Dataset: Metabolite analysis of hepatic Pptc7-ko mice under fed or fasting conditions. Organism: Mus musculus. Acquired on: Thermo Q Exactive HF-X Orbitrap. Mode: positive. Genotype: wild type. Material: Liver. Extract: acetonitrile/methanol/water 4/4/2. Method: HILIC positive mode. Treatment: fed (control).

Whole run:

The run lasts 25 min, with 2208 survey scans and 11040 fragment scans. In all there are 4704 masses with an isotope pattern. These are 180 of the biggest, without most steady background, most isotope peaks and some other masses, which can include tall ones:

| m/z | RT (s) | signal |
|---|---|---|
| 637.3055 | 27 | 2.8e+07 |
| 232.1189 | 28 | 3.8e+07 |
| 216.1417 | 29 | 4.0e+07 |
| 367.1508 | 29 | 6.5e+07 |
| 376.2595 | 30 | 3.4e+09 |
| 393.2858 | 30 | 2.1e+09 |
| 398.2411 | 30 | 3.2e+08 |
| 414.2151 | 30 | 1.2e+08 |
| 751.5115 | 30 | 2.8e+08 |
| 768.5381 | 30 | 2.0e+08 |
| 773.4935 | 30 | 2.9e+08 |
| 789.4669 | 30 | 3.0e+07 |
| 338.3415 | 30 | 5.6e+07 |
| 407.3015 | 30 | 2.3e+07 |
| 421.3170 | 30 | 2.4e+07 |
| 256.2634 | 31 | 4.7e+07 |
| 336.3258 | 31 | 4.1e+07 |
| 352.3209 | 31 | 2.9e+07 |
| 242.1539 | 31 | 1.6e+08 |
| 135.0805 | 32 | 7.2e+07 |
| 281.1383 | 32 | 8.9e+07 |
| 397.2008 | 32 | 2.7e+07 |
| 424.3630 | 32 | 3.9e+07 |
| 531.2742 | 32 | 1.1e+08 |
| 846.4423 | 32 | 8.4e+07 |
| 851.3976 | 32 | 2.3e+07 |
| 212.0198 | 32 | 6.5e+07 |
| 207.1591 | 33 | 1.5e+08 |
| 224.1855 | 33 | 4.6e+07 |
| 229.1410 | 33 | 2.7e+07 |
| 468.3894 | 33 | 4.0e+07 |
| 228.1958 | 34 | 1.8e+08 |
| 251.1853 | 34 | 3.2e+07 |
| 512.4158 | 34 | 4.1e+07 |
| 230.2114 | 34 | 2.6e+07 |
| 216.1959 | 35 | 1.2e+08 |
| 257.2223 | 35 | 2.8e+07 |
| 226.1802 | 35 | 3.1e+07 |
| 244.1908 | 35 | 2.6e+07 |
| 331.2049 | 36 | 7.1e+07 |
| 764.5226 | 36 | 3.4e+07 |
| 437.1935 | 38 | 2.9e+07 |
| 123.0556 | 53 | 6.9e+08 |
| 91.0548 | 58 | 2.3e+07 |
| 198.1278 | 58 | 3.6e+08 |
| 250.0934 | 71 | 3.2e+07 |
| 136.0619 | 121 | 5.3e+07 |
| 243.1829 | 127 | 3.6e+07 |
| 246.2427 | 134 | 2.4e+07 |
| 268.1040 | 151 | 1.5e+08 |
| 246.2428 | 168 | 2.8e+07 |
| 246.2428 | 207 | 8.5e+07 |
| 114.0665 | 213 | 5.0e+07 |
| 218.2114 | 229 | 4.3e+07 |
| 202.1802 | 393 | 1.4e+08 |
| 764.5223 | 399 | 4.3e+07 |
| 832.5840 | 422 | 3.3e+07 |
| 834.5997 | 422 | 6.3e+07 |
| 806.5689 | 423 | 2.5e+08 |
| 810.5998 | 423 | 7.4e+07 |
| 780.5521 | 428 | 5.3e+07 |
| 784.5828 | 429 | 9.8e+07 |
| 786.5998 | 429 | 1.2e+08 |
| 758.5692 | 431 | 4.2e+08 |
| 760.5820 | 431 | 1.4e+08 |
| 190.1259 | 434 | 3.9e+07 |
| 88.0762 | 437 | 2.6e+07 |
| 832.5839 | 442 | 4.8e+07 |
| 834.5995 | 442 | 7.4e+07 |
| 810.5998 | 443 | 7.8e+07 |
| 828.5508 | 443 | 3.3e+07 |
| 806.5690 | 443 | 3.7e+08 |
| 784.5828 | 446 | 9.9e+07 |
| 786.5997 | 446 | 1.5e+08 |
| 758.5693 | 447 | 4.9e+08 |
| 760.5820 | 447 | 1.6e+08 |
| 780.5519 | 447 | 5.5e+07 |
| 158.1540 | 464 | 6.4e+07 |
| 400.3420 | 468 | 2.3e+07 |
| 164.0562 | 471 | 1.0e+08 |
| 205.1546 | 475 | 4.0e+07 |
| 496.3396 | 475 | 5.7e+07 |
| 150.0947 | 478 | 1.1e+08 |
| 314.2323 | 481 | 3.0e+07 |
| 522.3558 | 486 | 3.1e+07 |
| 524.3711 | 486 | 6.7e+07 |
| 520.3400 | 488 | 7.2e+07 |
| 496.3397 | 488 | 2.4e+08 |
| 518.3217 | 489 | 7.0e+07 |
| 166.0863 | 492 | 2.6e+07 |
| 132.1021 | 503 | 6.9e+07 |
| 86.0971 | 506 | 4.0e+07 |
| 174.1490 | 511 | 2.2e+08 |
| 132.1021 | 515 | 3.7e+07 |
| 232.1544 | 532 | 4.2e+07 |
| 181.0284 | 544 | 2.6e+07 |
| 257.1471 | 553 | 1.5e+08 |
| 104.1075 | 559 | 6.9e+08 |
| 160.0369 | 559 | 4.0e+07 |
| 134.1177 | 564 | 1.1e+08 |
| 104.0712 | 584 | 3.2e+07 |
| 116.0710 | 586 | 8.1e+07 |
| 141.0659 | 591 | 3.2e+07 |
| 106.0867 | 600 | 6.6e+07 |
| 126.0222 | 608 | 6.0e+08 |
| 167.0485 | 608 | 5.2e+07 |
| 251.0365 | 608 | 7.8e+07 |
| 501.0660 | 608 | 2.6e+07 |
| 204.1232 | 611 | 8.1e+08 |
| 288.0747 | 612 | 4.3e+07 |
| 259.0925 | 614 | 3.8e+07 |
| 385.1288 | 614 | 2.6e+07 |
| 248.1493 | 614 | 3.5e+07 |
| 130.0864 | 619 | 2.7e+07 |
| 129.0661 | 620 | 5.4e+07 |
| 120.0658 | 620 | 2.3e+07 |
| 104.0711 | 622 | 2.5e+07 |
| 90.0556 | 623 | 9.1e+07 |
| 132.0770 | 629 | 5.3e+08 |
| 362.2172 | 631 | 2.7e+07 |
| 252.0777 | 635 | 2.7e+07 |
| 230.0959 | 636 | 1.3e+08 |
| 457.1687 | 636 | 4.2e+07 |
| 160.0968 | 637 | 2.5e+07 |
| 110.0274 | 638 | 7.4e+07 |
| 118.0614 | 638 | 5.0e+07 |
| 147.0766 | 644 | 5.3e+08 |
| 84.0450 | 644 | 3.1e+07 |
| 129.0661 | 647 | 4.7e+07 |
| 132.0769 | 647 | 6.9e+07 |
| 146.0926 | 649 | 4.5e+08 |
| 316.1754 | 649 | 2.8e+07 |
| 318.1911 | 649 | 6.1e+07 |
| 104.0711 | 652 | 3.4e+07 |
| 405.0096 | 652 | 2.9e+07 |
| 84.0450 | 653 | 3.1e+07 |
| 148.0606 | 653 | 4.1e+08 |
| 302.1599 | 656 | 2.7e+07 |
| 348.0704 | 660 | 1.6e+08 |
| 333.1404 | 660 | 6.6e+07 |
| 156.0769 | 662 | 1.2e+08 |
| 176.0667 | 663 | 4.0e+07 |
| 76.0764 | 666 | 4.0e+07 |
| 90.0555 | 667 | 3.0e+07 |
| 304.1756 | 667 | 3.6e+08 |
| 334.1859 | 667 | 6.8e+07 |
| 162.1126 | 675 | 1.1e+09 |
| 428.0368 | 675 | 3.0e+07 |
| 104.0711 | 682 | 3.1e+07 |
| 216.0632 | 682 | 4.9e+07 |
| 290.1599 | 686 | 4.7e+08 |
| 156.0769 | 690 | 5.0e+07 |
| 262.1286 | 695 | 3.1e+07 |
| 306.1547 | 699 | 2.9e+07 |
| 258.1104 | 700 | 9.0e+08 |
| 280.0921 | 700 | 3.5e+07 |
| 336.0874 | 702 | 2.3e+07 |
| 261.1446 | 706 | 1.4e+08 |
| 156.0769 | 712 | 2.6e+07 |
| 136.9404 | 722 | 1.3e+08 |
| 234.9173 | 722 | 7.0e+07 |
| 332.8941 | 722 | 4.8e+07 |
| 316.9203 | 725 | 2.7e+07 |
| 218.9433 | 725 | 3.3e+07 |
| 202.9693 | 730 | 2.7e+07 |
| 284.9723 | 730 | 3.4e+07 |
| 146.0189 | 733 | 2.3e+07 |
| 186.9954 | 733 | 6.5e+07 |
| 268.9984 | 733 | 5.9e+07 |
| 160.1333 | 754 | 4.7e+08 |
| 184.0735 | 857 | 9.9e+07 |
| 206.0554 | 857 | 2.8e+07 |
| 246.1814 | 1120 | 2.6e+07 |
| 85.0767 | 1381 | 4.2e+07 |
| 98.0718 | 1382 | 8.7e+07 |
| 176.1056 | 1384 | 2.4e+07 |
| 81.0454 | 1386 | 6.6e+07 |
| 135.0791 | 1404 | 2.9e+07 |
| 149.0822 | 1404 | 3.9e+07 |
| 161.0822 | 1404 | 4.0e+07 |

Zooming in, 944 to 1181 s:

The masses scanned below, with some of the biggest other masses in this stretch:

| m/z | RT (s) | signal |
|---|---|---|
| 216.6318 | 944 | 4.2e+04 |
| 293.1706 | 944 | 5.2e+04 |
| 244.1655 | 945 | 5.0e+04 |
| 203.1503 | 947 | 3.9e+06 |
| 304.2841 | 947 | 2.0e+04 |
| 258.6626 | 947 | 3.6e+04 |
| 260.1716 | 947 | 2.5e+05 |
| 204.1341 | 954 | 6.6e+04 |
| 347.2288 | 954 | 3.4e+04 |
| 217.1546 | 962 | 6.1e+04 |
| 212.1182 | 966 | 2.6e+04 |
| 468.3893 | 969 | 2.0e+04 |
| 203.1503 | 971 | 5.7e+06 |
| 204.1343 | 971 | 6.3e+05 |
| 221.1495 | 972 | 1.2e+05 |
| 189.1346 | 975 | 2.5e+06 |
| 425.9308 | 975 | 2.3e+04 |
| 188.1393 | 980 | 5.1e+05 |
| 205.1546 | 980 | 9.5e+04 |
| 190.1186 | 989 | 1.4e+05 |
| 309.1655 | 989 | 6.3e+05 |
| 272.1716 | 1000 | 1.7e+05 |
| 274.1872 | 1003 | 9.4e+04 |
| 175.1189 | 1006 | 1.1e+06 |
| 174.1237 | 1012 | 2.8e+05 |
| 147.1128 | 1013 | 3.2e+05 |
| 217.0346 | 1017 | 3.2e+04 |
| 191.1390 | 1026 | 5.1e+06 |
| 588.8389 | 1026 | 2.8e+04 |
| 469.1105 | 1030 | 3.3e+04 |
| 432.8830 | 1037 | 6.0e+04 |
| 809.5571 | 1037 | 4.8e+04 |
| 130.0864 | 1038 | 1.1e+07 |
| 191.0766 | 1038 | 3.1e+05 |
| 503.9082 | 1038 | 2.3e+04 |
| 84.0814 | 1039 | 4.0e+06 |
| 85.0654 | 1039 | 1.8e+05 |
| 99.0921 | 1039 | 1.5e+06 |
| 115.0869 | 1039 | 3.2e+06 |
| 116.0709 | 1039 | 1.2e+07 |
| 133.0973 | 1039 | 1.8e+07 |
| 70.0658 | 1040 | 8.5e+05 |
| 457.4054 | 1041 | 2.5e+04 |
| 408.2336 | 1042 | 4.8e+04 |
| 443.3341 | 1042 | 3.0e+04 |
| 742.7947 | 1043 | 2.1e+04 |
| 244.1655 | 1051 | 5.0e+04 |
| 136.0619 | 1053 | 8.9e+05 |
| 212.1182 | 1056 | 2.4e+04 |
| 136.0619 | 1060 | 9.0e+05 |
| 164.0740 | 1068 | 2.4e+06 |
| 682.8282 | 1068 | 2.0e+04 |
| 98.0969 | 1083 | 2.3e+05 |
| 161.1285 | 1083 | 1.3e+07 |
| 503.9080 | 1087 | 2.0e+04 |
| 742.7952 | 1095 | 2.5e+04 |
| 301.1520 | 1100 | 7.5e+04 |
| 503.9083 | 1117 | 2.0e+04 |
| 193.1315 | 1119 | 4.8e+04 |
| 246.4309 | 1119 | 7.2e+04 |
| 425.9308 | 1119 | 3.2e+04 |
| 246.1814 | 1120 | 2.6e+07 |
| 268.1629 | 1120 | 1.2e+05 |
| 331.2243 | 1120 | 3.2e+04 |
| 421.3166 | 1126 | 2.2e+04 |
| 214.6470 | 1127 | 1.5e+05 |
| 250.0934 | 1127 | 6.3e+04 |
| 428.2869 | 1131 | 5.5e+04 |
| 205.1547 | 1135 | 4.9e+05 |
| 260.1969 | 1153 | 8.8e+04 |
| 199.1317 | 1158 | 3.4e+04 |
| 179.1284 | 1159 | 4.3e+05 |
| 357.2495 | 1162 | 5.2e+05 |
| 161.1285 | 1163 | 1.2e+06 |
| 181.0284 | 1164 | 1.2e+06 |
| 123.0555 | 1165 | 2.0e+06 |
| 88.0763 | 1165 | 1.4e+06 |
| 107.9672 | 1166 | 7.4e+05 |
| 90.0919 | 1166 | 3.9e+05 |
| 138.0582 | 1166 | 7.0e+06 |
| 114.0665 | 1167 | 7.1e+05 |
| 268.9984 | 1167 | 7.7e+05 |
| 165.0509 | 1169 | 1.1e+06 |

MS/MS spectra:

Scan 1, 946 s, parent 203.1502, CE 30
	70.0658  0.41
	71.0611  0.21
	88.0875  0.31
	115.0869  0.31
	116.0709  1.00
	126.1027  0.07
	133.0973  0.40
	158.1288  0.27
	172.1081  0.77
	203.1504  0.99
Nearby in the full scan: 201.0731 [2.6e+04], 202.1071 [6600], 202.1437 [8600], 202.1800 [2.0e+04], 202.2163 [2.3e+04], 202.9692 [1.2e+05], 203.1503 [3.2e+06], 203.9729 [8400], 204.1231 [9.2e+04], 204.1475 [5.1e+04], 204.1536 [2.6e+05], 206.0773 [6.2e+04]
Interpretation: [M+H]+ of Symmetric dimethylarginine (C8H18N4O2); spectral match. CN=C(NC)NCCCC(N)C(=O)O Ambiguous: N,N-dimethylarginine (CN(C)C(N)=NCCCC(N)C(=O)O) fits too. Belongs to Carboxylic acids and derivatives.
Assigned peaks:
  203.1504 precursor
  172.1081 C7H14N3O2+
  158.1288 C7H16N3O+
  133.0973 C5H13N2O2+
  126.1027 C6H12N3+
  116.0709 C5H10NO2+
  115.0869 C5H11N2O+
  88.0875 C3H10N3+
  71.0611 C3H7N2+
  70.0658 C4H8N+

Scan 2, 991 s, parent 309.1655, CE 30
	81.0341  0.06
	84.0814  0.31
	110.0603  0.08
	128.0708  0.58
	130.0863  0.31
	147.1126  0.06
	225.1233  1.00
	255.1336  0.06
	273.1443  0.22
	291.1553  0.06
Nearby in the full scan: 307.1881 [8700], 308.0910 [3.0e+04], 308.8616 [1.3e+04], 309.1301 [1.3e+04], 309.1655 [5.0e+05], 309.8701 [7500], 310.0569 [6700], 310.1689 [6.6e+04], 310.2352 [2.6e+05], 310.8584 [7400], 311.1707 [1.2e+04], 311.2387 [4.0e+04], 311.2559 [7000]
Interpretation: Neutral formula C12H24N2O7 ([M+H]+); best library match fructosyl-lysine, SMILES C(O)(C(=O)CNCCCCC(N)C(=O)O)C(O)C(O)CO.
Assigned peaks:
  291.1553 C12H23N2O6+
  225.1233 C11H17N2O3+
  147.1126 C6H15N2O2+ (*NCCCCC(N)C(=O)O)
  130.0863 C6H12NO2+ (*CCCCC(N)C(=O)O)
  128.0708 C6H10NO2+
  110.0603 C6H8NO+
  84.0814 C5H10N+
  81.0341 C5H5O+

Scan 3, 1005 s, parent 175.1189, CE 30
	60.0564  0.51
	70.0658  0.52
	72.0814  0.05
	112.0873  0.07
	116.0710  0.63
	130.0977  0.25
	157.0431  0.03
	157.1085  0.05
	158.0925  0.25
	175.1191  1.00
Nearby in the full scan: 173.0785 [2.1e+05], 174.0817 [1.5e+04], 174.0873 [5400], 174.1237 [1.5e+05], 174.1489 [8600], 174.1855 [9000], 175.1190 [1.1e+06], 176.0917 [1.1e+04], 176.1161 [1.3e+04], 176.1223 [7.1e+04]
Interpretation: Putatively Arginine (C6H14N4O2, [M+H]+): N=C(N)NCCCC(N)C(=O)O.
Assigned peaks:
  175.1191 precursor
  158.0925 C6H12N3O2+
  157.1085 C6H13N4O+
  130.0977 C5H12N3O+
  116.0710 C5H10NO2+ (*CCCC(N)C(=O)O)
  112.0873 C5H10N3+
  72.0814 C4H10N+
  70.0658 C4H8N+

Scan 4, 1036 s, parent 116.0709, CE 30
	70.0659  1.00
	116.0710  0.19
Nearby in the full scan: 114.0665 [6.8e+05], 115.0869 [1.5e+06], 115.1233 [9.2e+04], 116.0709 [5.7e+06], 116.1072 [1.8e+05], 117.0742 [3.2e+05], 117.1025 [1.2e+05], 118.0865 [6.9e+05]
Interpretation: Best structure, with high confidence: Proline, O=C(O)C1CCCN1 (C5H9NO2, [M+H]+). Confidence 0.92. Likely class: Carboxylic acids and derivatives.
Possible structures for C5H9NO2 [M+H]+ (probability):
  Proline, O=C(O)C1CCCN1: 92%
  none of these: 8%
Assigned peaks:
  116.0710 precursor
  70.0659 C4H8N+ pyrrolinium (proline/pyrrolidine immonium)

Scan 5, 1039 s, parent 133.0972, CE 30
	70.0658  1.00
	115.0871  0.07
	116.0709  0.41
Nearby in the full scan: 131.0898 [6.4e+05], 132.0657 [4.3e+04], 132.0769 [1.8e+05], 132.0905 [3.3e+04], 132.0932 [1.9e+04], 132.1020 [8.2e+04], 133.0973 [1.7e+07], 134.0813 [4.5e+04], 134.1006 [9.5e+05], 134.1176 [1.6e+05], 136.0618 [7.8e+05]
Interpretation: [M+H]+ of C5H12N2O2, probably Ornithine, NCCCC(N)C(=O)O. Confidence 0.83. Likely class: Carboxylic acids and derivatives.
Possible structures for C5H12N2O2 [M+H]+ (probability):
  Ornithine, NCCCC(N)C(=O)O: 83%
  none of these: 17%
Assigned peaks:
  116.0709 C5H10NO2+
  115.0871 C5H11N2O+
  70.0658 C4H8N+

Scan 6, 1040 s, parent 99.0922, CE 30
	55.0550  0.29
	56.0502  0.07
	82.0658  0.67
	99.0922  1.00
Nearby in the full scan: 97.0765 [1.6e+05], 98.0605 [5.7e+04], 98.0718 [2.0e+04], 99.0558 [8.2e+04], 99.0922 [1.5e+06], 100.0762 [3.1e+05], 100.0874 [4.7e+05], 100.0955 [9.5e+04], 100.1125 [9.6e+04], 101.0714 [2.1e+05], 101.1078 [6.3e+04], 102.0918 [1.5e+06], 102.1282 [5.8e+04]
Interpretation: Composition C5H11N2+; not identified further. Confidence 1.00.
Possible structures for C5H10N2 [M+H]+ (probability):
  5-aminopentanenitrile, N#CCCCCN: 44%
  none of these: 56%
Assigned peaks:
  99.0922 precursor
  82.0658 C5H8N+
  56.0502 C3H6N+
  55.0550 C4H7+

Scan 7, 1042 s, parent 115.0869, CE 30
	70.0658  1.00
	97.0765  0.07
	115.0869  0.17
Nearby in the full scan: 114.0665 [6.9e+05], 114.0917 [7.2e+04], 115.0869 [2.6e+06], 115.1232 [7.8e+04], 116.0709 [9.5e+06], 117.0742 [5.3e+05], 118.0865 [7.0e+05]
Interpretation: Comes out with scan 5, and the two masses fit one molecule, C5H12N2O2, as [M+H]+ there and [M+H-H2O]+ here. The ion is then C5H11N2O+.
Possible structures (probability):
  3-aminopiperidin-2-one, NC1CCCNC1=O as [M+H]+: 43%
  Ornithine, NCCCC(N)C(=O)O as [M+H-H2O]+: 26%
  none of these: 31%
Assigned peaks:
  115.0869 precursor
  97.0765 C5H9N2+
  70.0658 C4H8N+

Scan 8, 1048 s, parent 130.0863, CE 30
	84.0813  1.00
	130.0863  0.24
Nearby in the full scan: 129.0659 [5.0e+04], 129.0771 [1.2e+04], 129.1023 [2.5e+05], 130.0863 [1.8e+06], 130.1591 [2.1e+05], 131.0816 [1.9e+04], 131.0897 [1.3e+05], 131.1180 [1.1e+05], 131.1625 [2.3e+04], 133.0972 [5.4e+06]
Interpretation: Neutral formula C6H11NO2 ([M+H]+); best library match Pipecolic acid, SMILES O=C(O)C1CCCCN1. Isomers are not excluded.
Assigned peaks:
  130.0863 precursor
  84.0813 C5H10N+ tetrahydropyridinium (piperidine type)

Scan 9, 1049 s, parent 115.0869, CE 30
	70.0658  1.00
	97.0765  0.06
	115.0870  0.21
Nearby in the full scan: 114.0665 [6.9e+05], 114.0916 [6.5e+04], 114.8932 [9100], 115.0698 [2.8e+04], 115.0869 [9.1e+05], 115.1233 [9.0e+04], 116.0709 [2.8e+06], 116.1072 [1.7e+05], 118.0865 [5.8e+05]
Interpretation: Elutes with scan 5, and together they fit one molecule, C5H12N2O2, as [M+H]+ there and [M+H-H2O]+ here. So this ion is probably C5H11N2O+.
Possible structures (probability):
  3-aminopiperidin-2-one, NC1CCCNC1=O as [M+H]+: 34%
  Ornithine, NCCCC(N)C(=O)O as [M+H-H2O]+: 28%
  prolinamide, NC(=O)C1CCCN1 as [M+H]+: 7%
  none of these: 31%
Assigned peaks:
  115.0870 precursor
  97.0765 C5H9N2+
  70.0658 C4H8N+

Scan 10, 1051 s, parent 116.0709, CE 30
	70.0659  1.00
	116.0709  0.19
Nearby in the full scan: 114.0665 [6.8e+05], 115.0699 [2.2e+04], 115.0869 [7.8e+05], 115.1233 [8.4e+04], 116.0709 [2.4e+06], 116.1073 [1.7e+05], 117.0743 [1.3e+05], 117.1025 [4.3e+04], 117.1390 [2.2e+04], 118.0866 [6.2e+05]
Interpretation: Elutes with scan 5, and together they fit one molecule, C5H12N2O2, as [M+H]+ there and [M+H-NH3]+ here. From this scan alone: Best structure, with high confidence: Proline, O=C(O)C1CCCN1 (C5H9NO2, [M+H]+). Confidence 0.92. Likely class: Carboxylic acids and derivatives.
Possible structures for C5H9NO2 [M+H]+ (probability):
  Proline, O=C(O)C1CCCN1: 92%
  none of these: 8%
Assigned peaks:
  116.0709 precursor
  70.0659 C4H8N+ pyrrolinium (proline/pyrrolidine immonium)

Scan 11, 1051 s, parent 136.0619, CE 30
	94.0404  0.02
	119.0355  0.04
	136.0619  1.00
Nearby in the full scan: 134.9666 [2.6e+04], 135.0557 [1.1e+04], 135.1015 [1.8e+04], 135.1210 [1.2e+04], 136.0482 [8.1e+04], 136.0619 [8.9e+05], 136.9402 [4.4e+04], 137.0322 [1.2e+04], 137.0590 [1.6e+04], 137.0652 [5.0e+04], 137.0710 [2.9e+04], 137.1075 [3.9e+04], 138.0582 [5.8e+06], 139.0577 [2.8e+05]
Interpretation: Composition C5H6N5+; not identified further. Confidence 1.00.
Assigned peaks:
  136.0619 precursor
  119.0355 C5H3N4+
  94.0404 C4H4N3+

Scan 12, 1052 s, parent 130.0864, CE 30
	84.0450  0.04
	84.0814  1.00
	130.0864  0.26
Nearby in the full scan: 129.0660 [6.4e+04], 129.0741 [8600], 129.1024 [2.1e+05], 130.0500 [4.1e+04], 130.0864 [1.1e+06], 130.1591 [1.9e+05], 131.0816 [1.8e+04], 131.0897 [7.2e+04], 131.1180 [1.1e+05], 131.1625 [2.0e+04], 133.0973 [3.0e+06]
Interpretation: Composition C6H12NO2+; not identified further. Confidence 1.00. Likely class: Carboxylic acids and derivatives.
Assigned peaks:
  130.0864 precursor
  84.0814 C5H10N+

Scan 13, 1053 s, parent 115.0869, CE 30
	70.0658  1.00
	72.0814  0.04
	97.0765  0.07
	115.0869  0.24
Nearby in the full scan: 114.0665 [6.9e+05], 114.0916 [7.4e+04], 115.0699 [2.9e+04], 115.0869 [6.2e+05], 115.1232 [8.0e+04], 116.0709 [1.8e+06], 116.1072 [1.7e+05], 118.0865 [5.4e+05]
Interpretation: This mass peaks at the same time as that of scan 5, and together they fit one molecule, C5H12N2O2, as [M+H]+ there and [M+H-H2O]+ here. That would make the ion C5H11N2O+.
Possible structures (probability):
  3-aminopiperidin-2-one, NC1CCCNC1=O as [M+H]+: 34%
  Ornithine, NCCCC(N)C(=O)O as [M+H-H2O]+: 28%
  prolinamide, NC(=O)C1CCCN1 as [M+H]+: 7%
  none of these: 31%
Assigned peaks:
  115.0869 precursor
  97.0765 C5H9N2+
  72.0814 C4H10N+
  70.0658 C4H8N+

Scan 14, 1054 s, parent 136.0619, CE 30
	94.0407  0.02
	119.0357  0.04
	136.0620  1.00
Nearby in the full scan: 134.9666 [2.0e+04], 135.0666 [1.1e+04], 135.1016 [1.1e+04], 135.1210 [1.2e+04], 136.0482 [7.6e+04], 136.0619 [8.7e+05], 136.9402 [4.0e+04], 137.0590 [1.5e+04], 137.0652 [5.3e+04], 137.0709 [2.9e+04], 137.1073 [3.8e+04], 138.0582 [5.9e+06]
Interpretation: Composition C5H6N5+; not identified further. Confidence 1.00.
Assigned peaks:
  136.0620 precursor
  119.0357 C5H3N4+
  94.0407 C4H4N3+

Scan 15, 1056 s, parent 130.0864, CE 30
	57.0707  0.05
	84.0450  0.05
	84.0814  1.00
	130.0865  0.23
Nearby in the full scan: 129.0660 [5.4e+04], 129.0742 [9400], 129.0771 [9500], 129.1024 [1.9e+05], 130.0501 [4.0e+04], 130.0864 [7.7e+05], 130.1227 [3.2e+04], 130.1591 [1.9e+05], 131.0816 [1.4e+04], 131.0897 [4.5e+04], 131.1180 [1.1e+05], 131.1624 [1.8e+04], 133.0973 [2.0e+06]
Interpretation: Composition C6H12NO2+; not identified further. Confidence 1.00. Likely class: Carboxylic acids and derivatives.
Assigned peaks:
  130.0865 precursor
  84.0814 C5H10N+
  84.0450 C4H6NO+
  57.0707 C4H9+

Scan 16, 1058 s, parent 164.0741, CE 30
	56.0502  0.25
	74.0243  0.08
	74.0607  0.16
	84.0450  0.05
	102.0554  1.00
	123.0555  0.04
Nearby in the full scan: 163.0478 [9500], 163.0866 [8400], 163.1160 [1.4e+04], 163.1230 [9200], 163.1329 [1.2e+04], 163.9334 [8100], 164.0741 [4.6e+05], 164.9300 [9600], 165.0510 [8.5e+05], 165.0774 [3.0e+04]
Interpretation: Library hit: S-methylmethionine; C6H14NO2S; [M]+; C[S+](C)CCC(N)C(=O)O.
Assigned peaks:
  102.0554 C4H8NO2+ (*CCC(N)C(=O)O)
  84.0450 C4H6NO+
  74.0607 C3H8NO+
  74.0243 C2H4NO2+
  56.0502 C3H6N+

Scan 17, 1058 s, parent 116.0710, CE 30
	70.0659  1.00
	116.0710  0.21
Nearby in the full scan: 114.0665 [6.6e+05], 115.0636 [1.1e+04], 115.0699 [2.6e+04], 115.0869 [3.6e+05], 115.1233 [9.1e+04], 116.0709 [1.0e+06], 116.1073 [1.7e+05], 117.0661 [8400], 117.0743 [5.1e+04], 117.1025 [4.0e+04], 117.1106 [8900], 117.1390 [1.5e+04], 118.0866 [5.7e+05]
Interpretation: This mass peaks at the same time as that of scan 5, and together they fit one molecule, C5H12N2O2, as [M+H]+ there and [M+H-NH3]+ here. The ion is then C5H10NO2+.
Possible structures for C5H9NO2 [M+H]+ (probability):
  Proline, O=C(O)C1CCCN1: 32%
  none of these: 68%
Assigned peaks:
  116.0710 precursor
  70.0659 C4H8N+

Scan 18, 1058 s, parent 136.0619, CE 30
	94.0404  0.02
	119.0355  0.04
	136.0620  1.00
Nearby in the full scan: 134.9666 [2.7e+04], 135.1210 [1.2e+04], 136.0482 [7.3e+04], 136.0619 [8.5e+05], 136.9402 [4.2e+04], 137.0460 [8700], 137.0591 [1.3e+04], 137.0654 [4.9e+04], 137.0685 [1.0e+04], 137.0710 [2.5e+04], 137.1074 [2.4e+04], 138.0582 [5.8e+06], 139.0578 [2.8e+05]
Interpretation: Composition C5H6N5+; not identified further. Confidence 1.00.
Assigned peaks:
  136.0620 precursor
  119.0355 C5H3N4+
  94.0404 C4H4N3+

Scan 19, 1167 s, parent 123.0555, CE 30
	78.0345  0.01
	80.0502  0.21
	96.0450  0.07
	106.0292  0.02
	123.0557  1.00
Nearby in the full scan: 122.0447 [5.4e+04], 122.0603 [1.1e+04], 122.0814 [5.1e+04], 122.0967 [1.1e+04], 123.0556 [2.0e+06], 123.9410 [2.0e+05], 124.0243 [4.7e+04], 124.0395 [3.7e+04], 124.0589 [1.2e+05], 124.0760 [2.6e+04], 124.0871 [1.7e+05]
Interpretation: [M+H]+ of C6H6N2O; best candidate, uncertain: Nicotinamide, NC(=O)c1cccnc1. Confidence 0.65. Likely class: Pyridines and derivatives.
Possible structures for C6H6N2O [M+H]+ (probability):
  Nicotinamide, NC(=O)c1cccnc1: 65%
  none of these: 35%
Assigned peaks:
  123.0557 precursor
  106.0292 C6H4NO+
  96.0450 C5H6NO+
  80.0502 C5H6N+
  78.0345 C5H4N+

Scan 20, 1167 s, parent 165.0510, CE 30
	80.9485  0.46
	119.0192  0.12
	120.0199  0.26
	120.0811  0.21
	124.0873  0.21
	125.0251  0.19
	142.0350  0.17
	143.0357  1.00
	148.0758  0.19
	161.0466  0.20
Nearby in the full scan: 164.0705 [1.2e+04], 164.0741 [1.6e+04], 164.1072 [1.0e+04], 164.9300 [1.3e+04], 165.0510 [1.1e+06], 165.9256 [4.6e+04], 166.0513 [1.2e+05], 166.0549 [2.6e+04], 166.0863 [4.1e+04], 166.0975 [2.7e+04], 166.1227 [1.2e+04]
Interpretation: Reads as magnesium adduct ion (MgC6H9N2O2+). This scan alone may not settle the call. Confidence 0.92.

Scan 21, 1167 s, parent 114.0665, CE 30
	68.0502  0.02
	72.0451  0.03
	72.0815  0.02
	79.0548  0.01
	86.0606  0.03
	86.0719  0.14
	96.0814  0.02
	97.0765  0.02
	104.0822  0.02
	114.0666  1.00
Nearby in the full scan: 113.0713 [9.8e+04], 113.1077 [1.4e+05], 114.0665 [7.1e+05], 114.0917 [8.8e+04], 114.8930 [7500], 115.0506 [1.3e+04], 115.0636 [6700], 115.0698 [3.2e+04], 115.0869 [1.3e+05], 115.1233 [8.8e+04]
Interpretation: Tentatively Creatinine, CN1CC(=O)NC1=N or a related isomer (C4H7N3O, [M+H]+). Confidence 0.53. Likely class: Carboxylic acids and derivatives.
Possible structures (probability):
  Creatinine, CN1CC(=O)NC1=N as [M+H]+: 38%
  Creatine, CN(CC(=O)O)C(=N)N as [M+H-H2O]+: 7%
  none of these: 55%
Assigned peaks:
  114.0666 precursor
  86.0719 C3H8N3+
  72.0451 C3H6NO+

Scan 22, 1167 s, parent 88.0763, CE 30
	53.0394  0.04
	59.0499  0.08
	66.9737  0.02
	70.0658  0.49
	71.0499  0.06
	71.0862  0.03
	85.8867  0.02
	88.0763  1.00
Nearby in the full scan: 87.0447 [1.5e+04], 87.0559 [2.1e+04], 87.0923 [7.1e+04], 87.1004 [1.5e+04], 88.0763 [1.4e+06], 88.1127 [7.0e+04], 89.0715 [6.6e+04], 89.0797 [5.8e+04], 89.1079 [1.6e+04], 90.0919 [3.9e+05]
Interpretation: C4H10NO+; most likely C4H9NO as [M+H]+. No structure assigned. Confidence 0.87.
Possible structures for C4H9NO [M+H]+ (probability):
  3-aminobut-3-en-2-ol, C=C(N)C(C)O: 12%
  1-aminobut-3-en-1-ol, C=CCC(N)O: 4%
  2-methylazetidin-2-ol, CC1(O)CCN1: 4%
  none of these: 80%
Assigned peaks:
  88.0763 precursor
  71.0499 C4H7O+
  70.0658 C4H8N+
  59.0499 C3H7O+
  53.0394 C4H5+

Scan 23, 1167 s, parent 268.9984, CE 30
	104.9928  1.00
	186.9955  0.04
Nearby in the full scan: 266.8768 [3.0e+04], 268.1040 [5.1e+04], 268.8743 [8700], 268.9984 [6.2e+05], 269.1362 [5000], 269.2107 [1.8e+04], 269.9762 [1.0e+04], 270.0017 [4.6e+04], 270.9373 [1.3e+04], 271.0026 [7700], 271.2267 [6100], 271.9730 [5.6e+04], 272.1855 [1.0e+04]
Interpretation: Reads as salt cluster ion (C6H9O6Na4+). Confidence 0.97.

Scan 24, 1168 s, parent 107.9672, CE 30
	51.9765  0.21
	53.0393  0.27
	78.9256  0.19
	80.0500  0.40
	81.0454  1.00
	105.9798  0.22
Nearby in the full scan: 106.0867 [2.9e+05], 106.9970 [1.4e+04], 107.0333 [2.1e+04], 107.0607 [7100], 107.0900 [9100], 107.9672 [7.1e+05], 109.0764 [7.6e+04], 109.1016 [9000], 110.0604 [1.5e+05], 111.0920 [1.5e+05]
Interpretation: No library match. No formula scored well.

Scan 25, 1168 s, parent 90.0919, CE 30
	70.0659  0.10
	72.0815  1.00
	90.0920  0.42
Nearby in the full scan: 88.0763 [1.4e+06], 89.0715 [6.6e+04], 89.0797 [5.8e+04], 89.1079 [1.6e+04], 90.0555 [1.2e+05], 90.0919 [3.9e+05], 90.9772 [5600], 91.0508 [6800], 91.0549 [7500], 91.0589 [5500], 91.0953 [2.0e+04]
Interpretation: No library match. No formula scored well. Losses from the precursor: H2O to 72.0815. Low-mass fragments fit 72.0815 C4H10N+.

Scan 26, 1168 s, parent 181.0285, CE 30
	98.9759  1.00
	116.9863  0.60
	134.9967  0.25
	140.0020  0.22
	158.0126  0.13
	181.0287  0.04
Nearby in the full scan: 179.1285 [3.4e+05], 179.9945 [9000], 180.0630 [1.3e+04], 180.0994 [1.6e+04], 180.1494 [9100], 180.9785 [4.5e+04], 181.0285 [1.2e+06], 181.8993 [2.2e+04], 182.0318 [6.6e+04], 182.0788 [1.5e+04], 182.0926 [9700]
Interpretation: Reads as calcium adduct ion (CaC6H9N2O2+). Confidence 0.89.

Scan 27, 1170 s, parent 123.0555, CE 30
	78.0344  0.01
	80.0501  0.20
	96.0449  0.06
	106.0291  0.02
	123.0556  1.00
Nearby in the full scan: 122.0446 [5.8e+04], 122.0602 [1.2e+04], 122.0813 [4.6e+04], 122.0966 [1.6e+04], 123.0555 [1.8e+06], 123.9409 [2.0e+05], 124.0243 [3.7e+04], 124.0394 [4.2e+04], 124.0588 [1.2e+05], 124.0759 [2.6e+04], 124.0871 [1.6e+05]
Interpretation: [M+H]+ of C6H6N2O; best candidate, uncertain: Nicotinamide, NC(=O)c1cccnc1. Confidence 0.65.
Possible structures for C6H6N2O [M+H]+ (probability):
  Nicotinamide, NC(=O)c1cccnc1: 65%
  none of these: 35%
Assigned peaks:
  123.0556 precursor
  106.0291 C6H4NO+
  96.0449 C5H6NO+
  80.0501 C5H6N+
  78.0344 C5H4N+

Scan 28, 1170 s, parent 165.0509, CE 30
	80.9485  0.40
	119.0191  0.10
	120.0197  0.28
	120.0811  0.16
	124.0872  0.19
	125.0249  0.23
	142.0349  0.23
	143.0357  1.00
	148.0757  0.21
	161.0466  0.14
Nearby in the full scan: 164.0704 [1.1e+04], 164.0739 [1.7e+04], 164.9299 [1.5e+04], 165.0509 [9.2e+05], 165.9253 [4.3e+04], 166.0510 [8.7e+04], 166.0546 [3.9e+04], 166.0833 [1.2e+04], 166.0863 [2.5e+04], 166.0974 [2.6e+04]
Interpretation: Reads as magnesium adduct ion (MgC6H9N2O2+). This scan alone may not settle the call. Confidence 0.92.

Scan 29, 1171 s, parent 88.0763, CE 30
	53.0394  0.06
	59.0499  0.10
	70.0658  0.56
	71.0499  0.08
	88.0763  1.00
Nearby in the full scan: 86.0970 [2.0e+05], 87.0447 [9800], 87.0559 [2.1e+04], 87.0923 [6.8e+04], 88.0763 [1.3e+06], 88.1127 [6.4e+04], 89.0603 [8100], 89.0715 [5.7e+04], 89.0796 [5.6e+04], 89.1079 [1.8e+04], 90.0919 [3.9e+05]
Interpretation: C4H10NO+; most likely C4H9NO as [M+H]+. No structure assigned. Confidence 0.87.
Possible structures for C4H9NO [M+H]+ (probability):
  3-aminobut-3-en-2-ol, C=C(N)C(C)O: 12%
  1-aminobut-3-en-1-ol, C=CCC(N)O: 4%
  2-methylazetidin-2-ol, CC1(O)CCN1: 4%
  none of these: 80%
Assigned peaks:
  88.0763 precursor
  71.0499 C4H7O+
  70.0658 C4H8N+
  59.0499 C3H7O+
  53.0394 C4H5+

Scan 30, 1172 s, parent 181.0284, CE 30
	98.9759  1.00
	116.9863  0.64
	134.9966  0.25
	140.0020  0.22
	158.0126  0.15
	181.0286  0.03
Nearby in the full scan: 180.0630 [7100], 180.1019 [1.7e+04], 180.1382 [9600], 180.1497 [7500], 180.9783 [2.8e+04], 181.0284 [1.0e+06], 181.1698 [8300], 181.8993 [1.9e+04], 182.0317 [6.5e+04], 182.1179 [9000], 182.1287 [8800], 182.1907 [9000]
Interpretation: Reads as calcium adduct ion (CaC6H9N2O2+). Confidence 0.89.

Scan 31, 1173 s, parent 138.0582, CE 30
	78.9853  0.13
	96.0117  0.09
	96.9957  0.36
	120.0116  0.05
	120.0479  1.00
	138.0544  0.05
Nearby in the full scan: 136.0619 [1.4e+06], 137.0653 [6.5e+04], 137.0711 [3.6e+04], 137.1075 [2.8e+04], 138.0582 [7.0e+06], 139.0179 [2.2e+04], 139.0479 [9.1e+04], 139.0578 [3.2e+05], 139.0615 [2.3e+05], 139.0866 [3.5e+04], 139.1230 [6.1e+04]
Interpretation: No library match. No formula scored well. Losses from the precursor: H2O to 120.0479, C3H9N to 78.9853.

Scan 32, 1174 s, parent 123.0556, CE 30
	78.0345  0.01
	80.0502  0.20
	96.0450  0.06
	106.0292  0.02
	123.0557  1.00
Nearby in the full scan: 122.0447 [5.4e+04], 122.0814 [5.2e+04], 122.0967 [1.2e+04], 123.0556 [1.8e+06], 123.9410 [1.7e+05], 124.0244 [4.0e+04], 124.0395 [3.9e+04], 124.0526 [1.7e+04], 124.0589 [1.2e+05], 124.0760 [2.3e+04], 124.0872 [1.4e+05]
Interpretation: [M+H]+ of C6H6N2O; best candidate, uncertain: Nicotinamide, NC(=O)c1cccnc1. Confidence 0.65. Likely class: Pyridines and derivatives.
Possible structures for C6H6N2O [M+H]+ (probability):
  Nicotinamide, NC(=O)c1cccnc1: 65%
  none of these: 35%
Assigned peaks:
  123.0557 precursor
  106.0292 C6H4NO+
  96.0450 C5H6NO+
  80.0502 C5H6N+
  78.0345 C5H4N+

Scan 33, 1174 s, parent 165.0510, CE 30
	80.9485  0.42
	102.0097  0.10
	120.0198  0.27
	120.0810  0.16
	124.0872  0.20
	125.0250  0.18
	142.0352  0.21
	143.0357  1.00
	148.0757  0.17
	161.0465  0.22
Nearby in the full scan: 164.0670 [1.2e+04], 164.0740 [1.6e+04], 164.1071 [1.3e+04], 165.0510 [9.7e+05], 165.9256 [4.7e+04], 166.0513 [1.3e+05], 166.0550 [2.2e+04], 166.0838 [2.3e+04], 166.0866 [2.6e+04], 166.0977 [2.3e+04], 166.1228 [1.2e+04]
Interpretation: Reads as magnesium adduct ion (MgC6H9N2O2+). This scan alone may not settle the call. Confidence 0.92.

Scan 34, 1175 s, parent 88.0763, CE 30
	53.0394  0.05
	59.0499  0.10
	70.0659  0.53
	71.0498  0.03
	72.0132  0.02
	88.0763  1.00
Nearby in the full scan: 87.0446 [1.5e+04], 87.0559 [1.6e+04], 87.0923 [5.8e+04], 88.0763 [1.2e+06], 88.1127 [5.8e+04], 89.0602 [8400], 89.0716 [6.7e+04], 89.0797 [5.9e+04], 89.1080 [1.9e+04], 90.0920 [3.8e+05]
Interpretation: C4H10NO+; most likely C4H9NO as [M+H]+. No structure assigned. Confidence 0.87.
Possible structures for C4H9NO [M+H]+ (probability):
  3-aminobut-3-en-2-ol, C=C(N)C(C)O: 12%
  1-aminobut-3-en-1-ol, C=CCC(N)O: 4%
  2-methylazetidin-2-ol, CC1(O)CCN1: 4%
  none of these: 80%
Assigned peaks:
  88.0763 precursor
  71.0498 C4H7O+
  70.0659 C4H8N+
  59.0499 C3H7O+
  53.0394 C4H5+

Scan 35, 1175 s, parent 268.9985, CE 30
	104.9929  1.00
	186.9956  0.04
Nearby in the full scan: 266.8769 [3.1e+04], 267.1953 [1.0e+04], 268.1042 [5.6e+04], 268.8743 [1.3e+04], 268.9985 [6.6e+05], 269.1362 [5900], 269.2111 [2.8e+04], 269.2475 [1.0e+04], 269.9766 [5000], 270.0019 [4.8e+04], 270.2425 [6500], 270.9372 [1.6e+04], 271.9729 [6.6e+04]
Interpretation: Reads as salt cluster ion (C6H9O6Na4+). Confidence 0.97.

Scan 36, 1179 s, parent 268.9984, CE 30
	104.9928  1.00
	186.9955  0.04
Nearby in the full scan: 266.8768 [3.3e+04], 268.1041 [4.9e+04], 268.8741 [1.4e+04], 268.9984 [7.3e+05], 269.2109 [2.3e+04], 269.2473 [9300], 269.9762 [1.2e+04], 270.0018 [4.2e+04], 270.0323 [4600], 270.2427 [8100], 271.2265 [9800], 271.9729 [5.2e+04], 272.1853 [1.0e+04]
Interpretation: Reads as salt cluster ion (C6H9O6Na4+). Confidence 0.97.

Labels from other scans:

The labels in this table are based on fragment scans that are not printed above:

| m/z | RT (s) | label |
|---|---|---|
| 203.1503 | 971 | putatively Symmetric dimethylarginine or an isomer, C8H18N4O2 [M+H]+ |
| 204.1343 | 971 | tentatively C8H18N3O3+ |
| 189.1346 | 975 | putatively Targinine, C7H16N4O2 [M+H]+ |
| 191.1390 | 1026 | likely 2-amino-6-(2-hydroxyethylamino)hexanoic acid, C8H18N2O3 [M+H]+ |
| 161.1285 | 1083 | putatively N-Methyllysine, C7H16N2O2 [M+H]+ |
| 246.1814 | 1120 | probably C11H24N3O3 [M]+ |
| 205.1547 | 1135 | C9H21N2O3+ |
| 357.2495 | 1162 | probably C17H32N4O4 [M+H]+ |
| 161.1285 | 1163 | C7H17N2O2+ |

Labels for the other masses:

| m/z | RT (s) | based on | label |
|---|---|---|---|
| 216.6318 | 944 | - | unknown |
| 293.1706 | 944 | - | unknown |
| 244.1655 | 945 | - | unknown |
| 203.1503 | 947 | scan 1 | putatively Symmetric dimethylarginine or an isomer, C8H18N4O2 [M+H]+ |
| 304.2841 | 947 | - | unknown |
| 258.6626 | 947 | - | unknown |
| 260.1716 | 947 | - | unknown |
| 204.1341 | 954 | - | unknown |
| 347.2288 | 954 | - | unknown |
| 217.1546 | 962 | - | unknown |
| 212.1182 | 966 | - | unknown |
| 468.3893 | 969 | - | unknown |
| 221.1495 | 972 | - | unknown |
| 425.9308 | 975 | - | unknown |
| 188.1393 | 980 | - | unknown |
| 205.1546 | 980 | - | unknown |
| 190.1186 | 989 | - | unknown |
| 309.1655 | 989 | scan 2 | putatively fructosyl-lysine, C12H24N2O7 [M+H]+ |
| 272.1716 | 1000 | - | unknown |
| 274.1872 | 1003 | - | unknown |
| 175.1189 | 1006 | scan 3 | putatively Arginine, C6H14N4O2 [M+H]+ |
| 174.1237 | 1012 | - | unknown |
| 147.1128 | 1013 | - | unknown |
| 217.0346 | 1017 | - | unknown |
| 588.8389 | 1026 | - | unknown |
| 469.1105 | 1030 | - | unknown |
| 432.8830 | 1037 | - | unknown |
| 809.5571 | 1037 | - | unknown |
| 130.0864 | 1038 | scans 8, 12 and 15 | putatively Pipecolic acid, C6H11NO2 [M+H]+ |
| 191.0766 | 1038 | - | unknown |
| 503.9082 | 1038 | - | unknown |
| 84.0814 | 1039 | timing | probably an in-source fragment of the molecule that gives 130.0864 (putatively Pipecolic acid) |
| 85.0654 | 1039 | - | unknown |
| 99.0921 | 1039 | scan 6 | C5H11N2+ |
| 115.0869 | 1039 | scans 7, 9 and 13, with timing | probably [M+H-H2O]+ of the molecule that gives 133.0973 (likely Ornithine) |
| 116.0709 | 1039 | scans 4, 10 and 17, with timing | Proline, C5H9NO2 [M+H]+, though it may just be [M+H-NH3]+ of the molecule that gives 133.0973 (likely Ornithine) |
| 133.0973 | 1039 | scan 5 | likely Ornithine, C5H12N2O2 [M+H]+ |
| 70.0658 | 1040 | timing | probably an in-source fragment of the molecule that gives 133.0973 (likely Ornithine) |
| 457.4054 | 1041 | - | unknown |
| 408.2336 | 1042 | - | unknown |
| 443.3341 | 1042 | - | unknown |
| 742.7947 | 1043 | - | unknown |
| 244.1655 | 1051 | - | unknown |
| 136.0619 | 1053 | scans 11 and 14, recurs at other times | C5H6N5+ (perhaps background, or a peak's tail) |
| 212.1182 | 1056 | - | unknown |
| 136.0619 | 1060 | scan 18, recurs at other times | C5H6N5+ (perhaps background, or a peak's tail) |
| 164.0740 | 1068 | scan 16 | putatively S-methylmethionine, C6H14NO2S [M]+ |
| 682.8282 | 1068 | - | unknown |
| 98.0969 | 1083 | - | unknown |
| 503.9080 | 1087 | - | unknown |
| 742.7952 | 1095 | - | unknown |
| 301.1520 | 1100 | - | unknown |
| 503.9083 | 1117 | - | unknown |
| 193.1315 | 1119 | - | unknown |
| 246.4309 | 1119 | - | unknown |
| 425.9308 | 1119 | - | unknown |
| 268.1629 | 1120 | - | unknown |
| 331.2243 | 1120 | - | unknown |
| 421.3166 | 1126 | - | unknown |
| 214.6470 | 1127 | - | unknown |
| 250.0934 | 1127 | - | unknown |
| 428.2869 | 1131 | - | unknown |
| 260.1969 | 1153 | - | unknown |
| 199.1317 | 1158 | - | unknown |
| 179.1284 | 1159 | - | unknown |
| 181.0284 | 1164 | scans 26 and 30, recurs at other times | probably a calcium adduct ion (perhaps background, or a peak's tail) |
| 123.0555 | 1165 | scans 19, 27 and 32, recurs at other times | tentatively Nicotinamide, C6H6N2O [M+H]+ (perhaps background, or a peak's tail) |
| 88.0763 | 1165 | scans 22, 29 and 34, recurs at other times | probably C4H9NO [M+H]+ (perhaps background, or a peak's tail) |
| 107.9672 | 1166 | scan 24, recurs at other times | unknown (perhaps background, or a peak's tail) |
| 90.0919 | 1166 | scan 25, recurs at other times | unknown (perhaps background, or a peak's tail) |
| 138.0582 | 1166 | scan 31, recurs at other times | unknown (perhaps background, or a peak's tail) |
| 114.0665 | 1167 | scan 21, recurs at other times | tentatively Creatinine or an isomer, C4H7N3O [M+H]+ (perhaps background, or a peak's tail) |
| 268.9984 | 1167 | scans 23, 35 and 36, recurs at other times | probably a salt cluster ion (perhaps background, or a peak's tail) |
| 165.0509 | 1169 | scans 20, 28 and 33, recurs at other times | probably a magnesium adduct ion (perhaps background, or a peak's tail) |

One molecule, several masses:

- At 1038 s, 2 masses probably come from one molecule, putatively Pipecolic acid (C6H11NO2): 130.0864 [M+H]+ and 84.0814 fragment.
- At 1039 s, 3 masses probably come from one molecule, likely Ornithine (C5H12N2O2): 133.0973 [M+H]+, 115.0869 [M+H-H2O]+ and 70.0658 fragment.